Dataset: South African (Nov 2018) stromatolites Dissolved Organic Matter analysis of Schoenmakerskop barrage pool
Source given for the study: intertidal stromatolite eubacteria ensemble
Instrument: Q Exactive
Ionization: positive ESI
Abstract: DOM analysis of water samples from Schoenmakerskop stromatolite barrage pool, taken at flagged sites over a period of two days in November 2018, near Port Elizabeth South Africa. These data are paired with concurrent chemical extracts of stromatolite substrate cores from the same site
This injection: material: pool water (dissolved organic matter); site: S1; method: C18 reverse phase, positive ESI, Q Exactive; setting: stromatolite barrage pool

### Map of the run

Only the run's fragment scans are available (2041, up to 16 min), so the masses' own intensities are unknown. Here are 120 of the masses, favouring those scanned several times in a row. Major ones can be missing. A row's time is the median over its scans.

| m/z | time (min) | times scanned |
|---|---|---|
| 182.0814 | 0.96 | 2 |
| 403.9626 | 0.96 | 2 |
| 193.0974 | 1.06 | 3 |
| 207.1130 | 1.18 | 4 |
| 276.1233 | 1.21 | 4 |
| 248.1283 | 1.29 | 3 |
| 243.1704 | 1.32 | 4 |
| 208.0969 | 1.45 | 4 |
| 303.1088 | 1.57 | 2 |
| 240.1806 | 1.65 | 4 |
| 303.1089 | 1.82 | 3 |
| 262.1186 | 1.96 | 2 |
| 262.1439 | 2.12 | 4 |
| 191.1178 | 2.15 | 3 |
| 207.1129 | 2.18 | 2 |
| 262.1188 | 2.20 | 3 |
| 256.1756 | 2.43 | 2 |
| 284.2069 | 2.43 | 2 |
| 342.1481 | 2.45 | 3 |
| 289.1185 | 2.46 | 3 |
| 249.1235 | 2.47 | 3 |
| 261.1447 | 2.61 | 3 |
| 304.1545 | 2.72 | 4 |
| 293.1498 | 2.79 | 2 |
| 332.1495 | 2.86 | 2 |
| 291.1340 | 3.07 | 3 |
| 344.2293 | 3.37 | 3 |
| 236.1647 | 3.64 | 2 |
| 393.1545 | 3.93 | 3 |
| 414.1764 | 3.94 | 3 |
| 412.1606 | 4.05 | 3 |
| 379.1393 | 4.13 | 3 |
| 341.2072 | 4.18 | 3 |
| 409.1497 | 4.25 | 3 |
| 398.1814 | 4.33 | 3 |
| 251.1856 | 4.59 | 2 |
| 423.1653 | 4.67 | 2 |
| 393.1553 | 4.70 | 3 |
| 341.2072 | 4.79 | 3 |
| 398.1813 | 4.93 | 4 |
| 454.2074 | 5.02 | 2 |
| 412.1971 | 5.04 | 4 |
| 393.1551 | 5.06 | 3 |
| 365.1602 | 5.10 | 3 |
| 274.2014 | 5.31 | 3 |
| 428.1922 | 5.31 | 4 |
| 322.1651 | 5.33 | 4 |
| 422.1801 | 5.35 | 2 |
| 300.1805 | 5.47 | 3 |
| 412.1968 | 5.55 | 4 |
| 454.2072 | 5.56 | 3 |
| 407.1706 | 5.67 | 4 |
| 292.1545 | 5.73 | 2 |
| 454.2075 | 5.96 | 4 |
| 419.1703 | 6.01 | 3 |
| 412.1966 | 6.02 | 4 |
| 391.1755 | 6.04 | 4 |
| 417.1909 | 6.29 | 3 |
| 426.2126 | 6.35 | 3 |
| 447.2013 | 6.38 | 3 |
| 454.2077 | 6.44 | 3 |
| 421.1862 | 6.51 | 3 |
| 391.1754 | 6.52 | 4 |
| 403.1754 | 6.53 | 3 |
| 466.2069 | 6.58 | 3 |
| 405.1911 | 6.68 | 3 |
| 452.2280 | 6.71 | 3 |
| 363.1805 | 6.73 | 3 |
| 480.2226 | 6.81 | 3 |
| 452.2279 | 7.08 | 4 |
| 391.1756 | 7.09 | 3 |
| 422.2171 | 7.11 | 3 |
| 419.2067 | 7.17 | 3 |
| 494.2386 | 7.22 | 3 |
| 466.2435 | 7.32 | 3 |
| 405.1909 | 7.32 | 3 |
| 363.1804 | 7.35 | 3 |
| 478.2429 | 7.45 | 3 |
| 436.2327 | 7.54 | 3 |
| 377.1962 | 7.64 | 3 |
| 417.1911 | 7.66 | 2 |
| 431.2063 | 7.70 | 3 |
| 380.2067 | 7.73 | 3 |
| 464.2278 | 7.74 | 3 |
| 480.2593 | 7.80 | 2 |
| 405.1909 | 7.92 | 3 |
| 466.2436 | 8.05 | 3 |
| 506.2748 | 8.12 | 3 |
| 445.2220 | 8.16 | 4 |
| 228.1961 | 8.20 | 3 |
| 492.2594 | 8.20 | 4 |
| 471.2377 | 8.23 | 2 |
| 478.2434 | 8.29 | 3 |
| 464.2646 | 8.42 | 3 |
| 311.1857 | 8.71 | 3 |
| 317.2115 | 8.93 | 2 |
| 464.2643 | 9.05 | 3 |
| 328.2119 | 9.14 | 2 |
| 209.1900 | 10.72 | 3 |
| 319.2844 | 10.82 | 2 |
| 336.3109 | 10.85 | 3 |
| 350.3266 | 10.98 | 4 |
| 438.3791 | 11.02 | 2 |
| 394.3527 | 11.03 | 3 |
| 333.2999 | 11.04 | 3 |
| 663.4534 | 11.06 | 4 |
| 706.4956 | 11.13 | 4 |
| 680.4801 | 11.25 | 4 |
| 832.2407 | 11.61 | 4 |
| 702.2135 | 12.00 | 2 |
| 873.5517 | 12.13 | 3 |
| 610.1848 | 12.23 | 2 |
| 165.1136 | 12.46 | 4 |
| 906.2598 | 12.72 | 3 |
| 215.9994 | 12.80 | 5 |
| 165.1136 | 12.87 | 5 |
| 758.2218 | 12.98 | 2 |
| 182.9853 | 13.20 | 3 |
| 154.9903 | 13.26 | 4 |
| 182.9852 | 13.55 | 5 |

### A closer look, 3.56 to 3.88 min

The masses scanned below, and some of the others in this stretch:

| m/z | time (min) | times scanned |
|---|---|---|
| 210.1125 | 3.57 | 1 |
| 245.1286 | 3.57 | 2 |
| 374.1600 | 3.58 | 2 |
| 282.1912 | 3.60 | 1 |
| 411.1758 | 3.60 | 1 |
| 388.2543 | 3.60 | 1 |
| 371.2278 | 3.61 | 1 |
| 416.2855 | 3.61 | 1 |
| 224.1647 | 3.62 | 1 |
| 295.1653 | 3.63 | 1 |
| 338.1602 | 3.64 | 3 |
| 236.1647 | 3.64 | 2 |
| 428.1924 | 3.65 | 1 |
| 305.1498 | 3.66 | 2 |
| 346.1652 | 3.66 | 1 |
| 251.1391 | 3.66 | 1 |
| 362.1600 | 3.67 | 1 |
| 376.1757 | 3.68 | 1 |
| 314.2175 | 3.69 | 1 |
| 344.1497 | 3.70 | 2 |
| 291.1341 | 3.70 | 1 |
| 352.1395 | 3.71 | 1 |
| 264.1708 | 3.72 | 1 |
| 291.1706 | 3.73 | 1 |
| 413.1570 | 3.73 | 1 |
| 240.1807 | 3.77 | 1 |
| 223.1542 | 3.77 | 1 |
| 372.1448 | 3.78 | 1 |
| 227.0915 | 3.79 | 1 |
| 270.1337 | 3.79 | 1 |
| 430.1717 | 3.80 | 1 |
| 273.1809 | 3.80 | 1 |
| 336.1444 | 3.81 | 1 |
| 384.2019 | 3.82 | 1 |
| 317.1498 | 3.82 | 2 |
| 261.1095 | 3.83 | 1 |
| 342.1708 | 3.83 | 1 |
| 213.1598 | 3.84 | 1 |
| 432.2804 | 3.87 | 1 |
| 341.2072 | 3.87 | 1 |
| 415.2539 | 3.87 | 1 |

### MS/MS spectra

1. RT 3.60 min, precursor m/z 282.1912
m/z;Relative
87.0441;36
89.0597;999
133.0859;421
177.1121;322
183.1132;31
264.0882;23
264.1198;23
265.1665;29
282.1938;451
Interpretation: [M+NH4]+ of C12H24O6, probably 18-Crown-6, C1COCCOCCOCCOCCOCCO1. Likely class: Organooxygen compounds.
Annotated peaks:
89.0597: C4H9O2+
133.0859: C6H13O3+
177.1121: C8H17O4+
282.1938: C12H28NO6+ (precursor)
Possible structures for C12H24O6 [M+NH4]+ (probability):
0.79 18-Crown-6, C1COCCOCCOCCOCCOCCO1
0.21 not listed

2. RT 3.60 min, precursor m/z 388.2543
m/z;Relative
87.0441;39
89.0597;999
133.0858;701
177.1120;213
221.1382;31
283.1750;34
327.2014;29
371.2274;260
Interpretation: C16H34O9, seen as [M+NH4]+; assigned to Octaethylene glycol, OCCOCCOCCOCCOCCOCCOCCOCCO. Likely class: Organooxygen compounds.
Annotated peaks:
89.0597: C4H9O2+ from *CCOCCO
133.0858: C6H13O3+ from *CCOCCOCCO
177.1120: C8H17O4+ from *CCOCCOCCOCCO
371.2274: C16H35O9+ (loss of NH3)
Possible structures for C16H34O9 [M+NH4]+ (probability):
0.91 Octaethylene glycol, OCCOCCOCCOCCOCCOCCOCCOCCO
0.09 not listed

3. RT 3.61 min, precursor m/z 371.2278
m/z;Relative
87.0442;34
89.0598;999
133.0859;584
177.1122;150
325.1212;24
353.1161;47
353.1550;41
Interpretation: Elutes with scan 2, and together they fit one molecule, C16H34O9, as [M+NH4]+ there and [M+H]+ here. [M+H]+ of C16H34O9, probably Octaethylene glycol, OCCOCCOCCOCCOCCOCCOCCOCCO. Likely class: Organooxygen compounds.
Annotated peaks:
89.0598: C4H9O2+ from *CCOCCO
133.0859: C6H13O3+ from *CCOCCOCCO
177.1122: C8H17O4+ from *CCOCCOCCOCCO
Possible structures for C16H34O9 [M+H]+ (probability):
0.90 Octaethylene glycol, OCCOCCOCCOCCOCCOCCOCCOCCO
0.10 not listed

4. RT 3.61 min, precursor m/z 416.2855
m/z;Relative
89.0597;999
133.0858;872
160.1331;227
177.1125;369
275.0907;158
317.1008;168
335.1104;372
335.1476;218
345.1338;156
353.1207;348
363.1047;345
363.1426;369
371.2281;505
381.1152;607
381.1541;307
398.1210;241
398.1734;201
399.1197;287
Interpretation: Composition C18H42NO9+; not identified further.

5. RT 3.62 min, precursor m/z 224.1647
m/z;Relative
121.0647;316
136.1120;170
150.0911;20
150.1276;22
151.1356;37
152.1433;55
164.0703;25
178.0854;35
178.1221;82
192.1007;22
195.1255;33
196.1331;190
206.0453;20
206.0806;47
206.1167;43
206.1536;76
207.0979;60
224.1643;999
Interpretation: Likely formula C13H21NO2 ([M+H]+, ion C13H22NO2+).
Annotated peaks:
121.0647: C8H9O+
136.1120: C9H14N+ (loss of C4H8O2)
150.0911: C9H12NO+ (loss of C4H10O)
150.1276: C10H16N+ (loss of C3H6O2)
152.1433: C10H18N+ (loss of C3H4O2)
178.1221: C11H16NO+ (loss of C2H6O)
195.1255: C11H17NO2+•
196.1331: C11H18NO2+ (loss of C2H4)
206.1536: C13H20NO+ (loss of H2O)
224.1643: C13H22NO2+ (precursor)

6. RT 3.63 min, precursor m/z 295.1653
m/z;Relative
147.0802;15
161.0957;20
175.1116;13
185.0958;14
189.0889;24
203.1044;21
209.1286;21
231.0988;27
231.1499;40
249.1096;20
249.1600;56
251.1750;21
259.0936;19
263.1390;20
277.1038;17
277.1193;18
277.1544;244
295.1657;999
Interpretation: Likely formula C15H22N2O4 ([M+H]+, ion C15H23N2O4+).
Annotated peaks:
147.0802: C10H11O+
161.0957: C11H13O+
175.1116: C12H15O+
185.0958: C13H13O+
209.1286: C11H17N2O2+ (loss of C4H6O2)
231.1499: C14H19N2O+ (loss of CH2O2 + H2O)
249.1600: C14H21N2O2+ (loss of CH2O2)
251.1750: C14H23N2O2+ (loss of CO2)
263.1390: C14H19N2O3+ (loss of CH4O)
277.1544: C15H21N2O3+ (loss of H2O)
295.1657: C15H23N2O4+ (precursor)

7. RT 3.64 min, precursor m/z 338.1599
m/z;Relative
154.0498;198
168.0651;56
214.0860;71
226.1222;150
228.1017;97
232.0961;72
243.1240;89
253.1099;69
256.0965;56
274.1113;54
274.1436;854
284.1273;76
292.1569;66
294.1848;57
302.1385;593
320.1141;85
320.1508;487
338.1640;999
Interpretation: Losses from the precursor: 2 H2O to 302.1385, CH2O2 + H2O to 274.1436. Low-mass fragments fit 168.0651 C8H10NO3+, 154.0498 C7H8NO3+.

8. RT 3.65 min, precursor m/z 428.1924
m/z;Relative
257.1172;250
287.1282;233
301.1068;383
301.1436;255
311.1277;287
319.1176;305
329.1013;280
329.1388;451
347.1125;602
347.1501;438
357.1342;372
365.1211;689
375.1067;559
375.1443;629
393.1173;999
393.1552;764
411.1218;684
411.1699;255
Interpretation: Likely formula C20H26O9 ([M+NH4]+, ion C20H30NO9+).
Annotated peaks:
287.1282: C17H19O4+
301.1068: C17H17O5+
301.1436: C18H21O4+
311.1277: C19H19O4+
319.1176: C17H19O6+
329.1013: C18H17O6+
329.1388: C19H21O5+
347.1125: C18H19O7+
357.1342: C20H21O6+
375.1443: C20H23O7+ (loss of 2 H2O + NH3)
393.1552: C20H25O8+ (loss of H2O + NH3)

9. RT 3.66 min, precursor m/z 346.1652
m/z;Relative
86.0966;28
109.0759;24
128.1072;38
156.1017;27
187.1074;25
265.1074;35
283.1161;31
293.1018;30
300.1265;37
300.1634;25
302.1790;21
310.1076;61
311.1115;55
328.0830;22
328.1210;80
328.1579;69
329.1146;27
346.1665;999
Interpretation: Low-mass fragments fit 156.1017 C8H14NO2+, 128.1072 C7H14NO+, 109.0759 C6H9N2+, 86.0966 C5H12N+.

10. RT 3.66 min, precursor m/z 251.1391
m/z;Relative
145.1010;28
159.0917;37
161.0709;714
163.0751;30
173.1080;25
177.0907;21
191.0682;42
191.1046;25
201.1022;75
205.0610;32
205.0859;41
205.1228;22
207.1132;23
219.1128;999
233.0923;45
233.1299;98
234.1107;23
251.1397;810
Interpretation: Likely formula C13H18N2O3 ([M+H]+, ion C13H19N2O3+).
Annotated peaks:
161.0709: C9H9N2O+ (loss of C4H10O2)
201.1022: C12H13N2O+
205.0859: C12H13O3+ (loss of CH6N2)
219.1128: C12H15N2O2+ (loss of CH4O)
251.1397: C13H19N2O3+ (precursor)

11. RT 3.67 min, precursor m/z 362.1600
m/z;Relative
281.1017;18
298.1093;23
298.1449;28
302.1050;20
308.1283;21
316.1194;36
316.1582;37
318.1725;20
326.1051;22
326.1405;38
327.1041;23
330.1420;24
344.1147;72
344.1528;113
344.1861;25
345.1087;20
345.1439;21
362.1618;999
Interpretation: Best ion formula, uncertain: C19H24NO6+.

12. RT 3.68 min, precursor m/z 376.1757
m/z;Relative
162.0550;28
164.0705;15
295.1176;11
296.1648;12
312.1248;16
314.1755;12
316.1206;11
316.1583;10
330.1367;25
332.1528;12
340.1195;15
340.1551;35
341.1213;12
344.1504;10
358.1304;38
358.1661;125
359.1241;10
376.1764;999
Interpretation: Best ion formula, uncertain: C20H26NO6+.

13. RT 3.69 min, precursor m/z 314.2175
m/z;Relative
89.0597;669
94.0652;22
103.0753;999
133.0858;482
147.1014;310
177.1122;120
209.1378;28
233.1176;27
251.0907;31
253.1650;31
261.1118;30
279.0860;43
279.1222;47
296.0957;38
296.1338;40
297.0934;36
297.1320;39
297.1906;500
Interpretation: Likely formula C13H28O7 ([M+NH4]+, ion C13H32NO7+).
Annotated peaks:
89.0597: C4H9O2+
103.0753: C5H11O2+
133.0858: C6H13O3+
147.1014: C7H15O3+
297.1906: C13H29O7+ (loss of NH3)
Possible structures for C13H28O7 [M+NH4]+ (probability):
0.46 hexaethylene glycol monomethyl ether, COCCOCCOCCOCCOCCOCCO
0.54 not listed

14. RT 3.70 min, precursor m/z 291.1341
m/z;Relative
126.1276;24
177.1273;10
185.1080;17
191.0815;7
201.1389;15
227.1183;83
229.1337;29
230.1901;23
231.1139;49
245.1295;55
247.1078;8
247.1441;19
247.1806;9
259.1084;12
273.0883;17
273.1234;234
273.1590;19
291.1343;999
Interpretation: Composition C15H19N2O4+; not identified further.
Annotated peaks:
177.1273: C12H17O+
185.1080: C12H13N2+
201.1389: C13H17N2+ (loss of C2H2O4)
227.1183: C14H15N2O+ (loss of CH2O2 + H2O)
229.1337: C14H17N2O+ (loss of CH2O3)
247.1441: C14H19N2O2+ (loss of CO2)
259.1084: C14H15N2O3+ (loss of CH4O)
273.1234: C15H17N2O3+ (loss of H2O)
291.1343: C15H19N2O4+ (precursor)

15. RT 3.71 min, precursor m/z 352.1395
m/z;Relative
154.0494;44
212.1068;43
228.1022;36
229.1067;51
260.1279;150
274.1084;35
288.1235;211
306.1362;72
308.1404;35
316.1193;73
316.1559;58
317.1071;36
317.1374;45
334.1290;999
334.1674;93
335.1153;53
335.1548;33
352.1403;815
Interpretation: Composition C17H22NO7+; not identified further.
Annotated peaks:
154.0494: C7H8NO3+
212.1068: C14H14NO+
229.1067: C11H17O5+
260.1279: C15H18NO3+ (loss of C2H4O4)
288.1235: C16H18NO4+ (loss of CH2O2 + H2O)
334.1290: C17H20NO6+ (loss of H2O)
352.1403: C17H22NO7+ (precursor)

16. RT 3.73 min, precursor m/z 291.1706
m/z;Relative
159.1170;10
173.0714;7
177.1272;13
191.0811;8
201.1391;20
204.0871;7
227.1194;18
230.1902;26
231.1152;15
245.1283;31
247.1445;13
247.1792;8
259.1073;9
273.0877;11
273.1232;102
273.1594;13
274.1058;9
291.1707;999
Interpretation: Best ion formula, uncertain: C16H23N2O3+. This ion alone may not settle the call.

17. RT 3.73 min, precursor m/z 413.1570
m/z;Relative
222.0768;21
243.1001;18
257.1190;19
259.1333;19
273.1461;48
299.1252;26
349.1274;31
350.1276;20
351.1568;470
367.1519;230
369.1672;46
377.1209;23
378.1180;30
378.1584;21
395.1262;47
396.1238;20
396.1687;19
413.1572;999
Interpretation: Likely formula C21H26O7 ([M+Na]+, ion C21H26NaO7+).
Annotated peaks:
273.1461: C15H22NaO3+
299.1252: C16H20NaO4+
349.1274: C18H21O7+ (loss of C3H5Na)
351.1568: C20H24NaO4+ (loss of CH2O3)
367.1519: C20H24NaO5+ (loss of CH2O2)
369.1672: C20H26NaO5+ (loss of CO2)
413.1572: C21H26NaO7+ (precursor)

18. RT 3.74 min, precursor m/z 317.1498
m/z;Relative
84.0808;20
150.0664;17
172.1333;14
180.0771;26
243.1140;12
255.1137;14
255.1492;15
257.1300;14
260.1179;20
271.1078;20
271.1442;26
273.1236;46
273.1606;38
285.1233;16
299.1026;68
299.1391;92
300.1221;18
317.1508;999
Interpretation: Composition C17H21N2O4+; not identified further. A better scan would help confirm this.
Annotated peaks:
84.0808: C5H10N+
180.0771: C10H12O3+•
255.1137: C15H15N2O2+ (loss of C2H6O2)
255.1492: C16H19N2O+ (loss of CH2O3)
271.1078: C15H15N2O3+ (loss of C2H6O)
271.1442: C16H19N2O2+ (loss of CH2O2)
273.1236: C15H17N2O3+ (loss of C2H4O)
273.1606: C16H21N2O2+ (loss of CO2)
285.1233: C16H17N2O3+ (loss of CH4O)
299.1391: C17H19N2O3+ (loss of H2O)
300.1221: C17H18NO4+ (loss of NH3)
317.1508: C17H21N2O4+ (precursor)

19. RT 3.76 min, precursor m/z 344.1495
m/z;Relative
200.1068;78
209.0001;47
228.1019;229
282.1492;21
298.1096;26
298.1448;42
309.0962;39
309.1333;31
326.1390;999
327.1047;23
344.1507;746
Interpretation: Best ion formula, uncertain: C19H22NO5+.
Annotated peaks:
200.1068: C13H14NO+
228.1019: C14H14NO2+
326.1390: C19H20NO4+ (loss of H2O)
344.1507: C19H22NO5+ (precursor)

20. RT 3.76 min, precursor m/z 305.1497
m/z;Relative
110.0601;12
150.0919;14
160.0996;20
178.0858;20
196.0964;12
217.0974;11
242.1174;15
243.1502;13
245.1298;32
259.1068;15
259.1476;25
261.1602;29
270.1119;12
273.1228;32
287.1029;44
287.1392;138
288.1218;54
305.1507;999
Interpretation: Composition C16H21N2O4+; not identified further.
Annotated peaks:
110.0601: C6H8NO+
150.0919: C9H12NO+
160.0996: C10H12N2+•
178.0858: C10H12NO2+
196.0964: C10H14NO3+
217.0974: C12H13N2O2+ (loss of C4H8O2)
242.1174: C15H16NO2+ (loss of CH5NO2)
259.1068: C14H15N2O3+ (loss of C2H6O)
261.1602: C15H21N2O2+ (loss of CO2)
270.1119: C16H16NO3+ (loss of H2O + NH3)
273.1228: C15H17N2O3+ (loss of CH4O)
287.1392: C16H19N2O3+ (loss of H2O)
305.1507: C16H21N2O4+ (precursor)

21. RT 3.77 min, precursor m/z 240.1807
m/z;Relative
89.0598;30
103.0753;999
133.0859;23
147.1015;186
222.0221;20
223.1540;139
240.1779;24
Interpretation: C10H22O5, seen as [M+NH4]+; assigned to Tetraglyme, COCCOCCOCCOCCOC. Likely class: Organooxygen compounds.
Annotated peaks:
103.0753: C5H11O2+ from *CCOCCOC
147.1015: C7H15O3+ from *CCOCCOCCOC
223.1540: C10H23O5+ (loss of NH3)
240.1779: C10H26NO5+ (precursor)
Possible structures for C10H22O5 [M+NH4]+ (probability):
0.97 Tetraglyme, COCCOCCOCCOCCOC
0.03 not listed

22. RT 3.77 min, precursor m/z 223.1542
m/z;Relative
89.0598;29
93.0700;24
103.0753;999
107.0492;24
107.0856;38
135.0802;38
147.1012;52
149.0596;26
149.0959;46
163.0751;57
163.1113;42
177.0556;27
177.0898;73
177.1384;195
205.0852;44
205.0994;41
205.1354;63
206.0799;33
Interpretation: Comes out with scan 21, and the two masses fit one molecule, C10H22O5, as [M+NH4]+ there and [M+H]+ here. Tentatively Tetraglyme, COCCOCCOCCOCCOC or a related isomer (C10H22O5, [M+H]+). Likely class: Organooxygen compounds.
Annotated peaks:
103.0753: C5H11O2+
147.1012: C7H15O3+ (loss of C3H8O2)
Possible structures for C10H22O5 [M+H]+ (probability):
0.28 Tetraglyme, COCCOCCOCCOCCOC
0.72 not listed

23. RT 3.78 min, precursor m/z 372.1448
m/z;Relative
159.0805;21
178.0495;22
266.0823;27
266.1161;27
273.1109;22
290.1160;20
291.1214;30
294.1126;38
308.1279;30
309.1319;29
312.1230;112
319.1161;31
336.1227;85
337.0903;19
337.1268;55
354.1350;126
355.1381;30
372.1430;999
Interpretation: Likely formula C20H21NO6 ([M+H]+, ion C20H22NO6+).

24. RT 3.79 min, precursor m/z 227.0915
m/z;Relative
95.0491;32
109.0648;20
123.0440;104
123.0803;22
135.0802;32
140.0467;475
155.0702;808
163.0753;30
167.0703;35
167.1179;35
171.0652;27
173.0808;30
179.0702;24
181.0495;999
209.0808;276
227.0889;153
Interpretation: Tentatively COc1cc(C(=O)CCO)cc(OC)c1O or a related isomer (C11H14O5, [M+H]+). Likely class: Organooxygen compounds.
Annotated peaks:
123.0440: C7H7O2+
140.0467: C7H8O3+•
155.0702: C8H11O3+ (loss of C3H4O2)
181.0495: C9H9O4+ (loss of C2H6O)
209.0808: C11H13O4+ (loss of H2O)
227.0889: C11H15O5+ (precursor)
Possible structures for C11H14O5 [M+H]+ (probability):
0.40 COc1cc(C(=O)CCO)cc(OC)c1O
0.60 not listed

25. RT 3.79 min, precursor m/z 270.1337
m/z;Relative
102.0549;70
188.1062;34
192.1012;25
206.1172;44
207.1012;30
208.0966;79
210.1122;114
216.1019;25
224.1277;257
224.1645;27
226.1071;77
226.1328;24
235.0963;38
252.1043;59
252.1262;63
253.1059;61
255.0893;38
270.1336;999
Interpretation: Composition C13H20NO5+; not identified further.
Annotated peaks:
102.0549: C4H8NO2+
188.1062: C12H14NO+
192.1012: C11H14NO2+ (loss of C2H6O3)
206.1172: C12H16NO2+ (loss of CH2O2 + H2O)
207.1012: C12H15O3+ (loss of CH5NO2)
208.0966: C11H14NO3+ (loss of C2H6O2)
210.1122: C11H16NO3+ (loss of C2H4O2)
216.1019: C13H14NO2+ (loss of 3 H2O)
224.1277: C12H18NO3+ (loss of CH2O2)
226.1071: C11H16NO4+ (loss of C2H4O)
235.0963: C13H15O4+ (loss of H2O + NH3)
270.1336: C13H20NO5+ (precursor)

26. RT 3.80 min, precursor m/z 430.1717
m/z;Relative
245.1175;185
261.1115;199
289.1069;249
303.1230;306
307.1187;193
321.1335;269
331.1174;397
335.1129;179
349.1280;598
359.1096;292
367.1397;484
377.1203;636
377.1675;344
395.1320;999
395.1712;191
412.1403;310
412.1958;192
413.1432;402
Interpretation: Composition C19H28NO10+; not identified further.
Annotated peaks:
245.1175: C15H17O3+
261.1115: C15H17O4+
289.1069: C16H17O5+
303.1230: C17H19O5+
321.1335: C17H21O6+
331.1174: C18H19O6+
335.1129: C17H19O7+
349.1280: C18H21O7+
367.1397: C18H23O8+ (loss of CH5NO2)
377.1675: C16H27NO9+•
413.1432: C19H25O10+ (loss of NH3)

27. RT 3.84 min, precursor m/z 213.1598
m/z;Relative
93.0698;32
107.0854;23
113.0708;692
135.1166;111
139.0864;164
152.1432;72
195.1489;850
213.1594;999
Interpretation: Composition C11H21N2O2+; not identified further.
Annotated peaks:
113.0708: C5H9N2O+
135.1166: C10H15+ (loss of CH6N2O2)
139.0864: C7H11N2O+ (loss of C4H10O)
152.1432: C10H18N+ (loss of CH3NO2)
195.1489: C11H19N2O+ (loss of H2O)
213.1594: C11H21N2O2+ (precursor)

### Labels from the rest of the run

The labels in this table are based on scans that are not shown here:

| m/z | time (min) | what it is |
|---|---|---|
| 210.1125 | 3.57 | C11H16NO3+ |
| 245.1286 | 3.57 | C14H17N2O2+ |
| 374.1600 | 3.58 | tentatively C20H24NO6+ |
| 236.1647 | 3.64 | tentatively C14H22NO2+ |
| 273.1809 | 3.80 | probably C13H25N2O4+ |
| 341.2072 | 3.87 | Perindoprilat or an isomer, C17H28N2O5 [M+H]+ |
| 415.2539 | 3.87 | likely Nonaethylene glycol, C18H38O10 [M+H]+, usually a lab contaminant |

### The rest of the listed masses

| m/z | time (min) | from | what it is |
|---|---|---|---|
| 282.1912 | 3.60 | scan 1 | likely 18-Crown-6, C12H24O6 [M+NH4]+, usually a lab contaminant |
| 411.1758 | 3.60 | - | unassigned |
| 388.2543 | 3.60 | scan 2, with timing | probably [M+NH4]+ of the molecule that gives 371.2278 (likely Octaethylene glycol), usually a lab contaminant |
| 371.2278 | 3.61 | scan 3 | likely Octaethylene glycol, C16H34O9 [M+H]+, usually a lab contaminant |
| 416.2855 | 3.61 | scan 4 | probably C18H42NO9+ |
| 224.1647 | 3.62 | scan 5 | probably C13H21NO2 [M+H]+ |
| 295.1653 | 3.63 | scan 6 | probably C15H22N2O4 [M+H]+ |
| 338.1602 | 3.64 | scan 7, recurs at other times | unassigned (perhaps background, or a peak's tail) |
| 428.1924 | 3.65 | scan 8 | probably C20H26O9 [M+NH4]+ |
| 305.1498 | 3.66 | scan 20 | C16H21N2O4+ |
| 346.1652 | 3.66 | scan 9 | unassigned |
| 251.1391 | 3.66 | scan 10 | probably C13H18N2O3 [M+H]+ |
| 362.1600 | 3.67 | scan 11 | tentatively C19H24NO6+ |
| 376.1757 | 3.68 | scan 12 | tentatively C20H26NO6+ |
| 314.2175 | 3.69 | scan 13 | probably C13H28O7 [M+NH4]+ |
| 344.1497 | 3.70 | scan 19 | tentatively C19H22NO5+ |
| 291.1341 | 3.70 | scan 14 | C15H19N2O4+ |
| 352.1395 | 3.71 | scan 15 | C17H22NO7+ |
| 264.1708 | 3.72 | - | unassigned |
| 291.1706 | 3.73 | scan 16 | tentatively C16H23N2O3+ |
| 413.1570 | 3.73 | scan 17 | probably C21H26O7 [M+Na]+ |
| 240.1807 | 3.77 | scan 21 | Tetraglyme, C10H22O5 [M+NH4]+, usually a lab contaminant |
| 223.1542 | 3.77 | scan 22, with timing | probably [M+H]+ of the molecule that gives 240.1807 (Tetraglyme), usually a lab contaminant |
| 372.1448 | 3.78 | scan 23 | probably C20H21NO6 [M+H]+ |
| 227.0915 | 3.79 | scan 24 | tentatively COc1cc(C(=O)CCO)cc(OC)c1O or an isomer, C11H14O5 [M+H]+ |
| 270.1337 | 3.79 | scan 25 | C13H20NO5+ |
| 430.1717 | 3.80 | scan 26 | C19H28NO10+ |
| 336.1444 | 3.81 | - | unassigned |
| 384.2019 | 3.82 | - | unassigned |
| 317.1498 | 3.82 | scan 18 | probably C17H21N2O4+ |
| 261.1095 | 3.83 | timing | probably [M+K]+ of the molecule that gives 240.1807 (Tetraglyme), usually a lab contaminant |
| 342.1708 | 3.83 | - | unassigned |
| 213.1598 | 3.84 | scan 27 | C11H21N2O2+ |
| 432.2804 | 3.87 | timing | probably [M+NH4]+ of the molecule that gives 415.2539 (likely Nonaethylene glycol), usually a lab contaminant |

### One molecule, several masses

- At 3.61 min, 2 masses probably come from one molecule, likely Octaethylene glycol (C16H34O9), usually a lab contaminant: 371.2278 [M+H]+ and 388.2543 [M+NH4]+.
- At 3.77 min, 3 masses probably come from one molecule, Tetraglyme (C10H22O5), usually a lab contaminant: 240.1807 [M+NH4]+, 223.1542 [M+H]+ and 261.1095 [M+K]+.
- At 3.87 min, 2 masses probably come from one molecule, likely Nonaethylene glycol (C18H38O10), usually a lab contaminant: 415.2539 [M+H]+ and 432.2804 [M+NH4]+.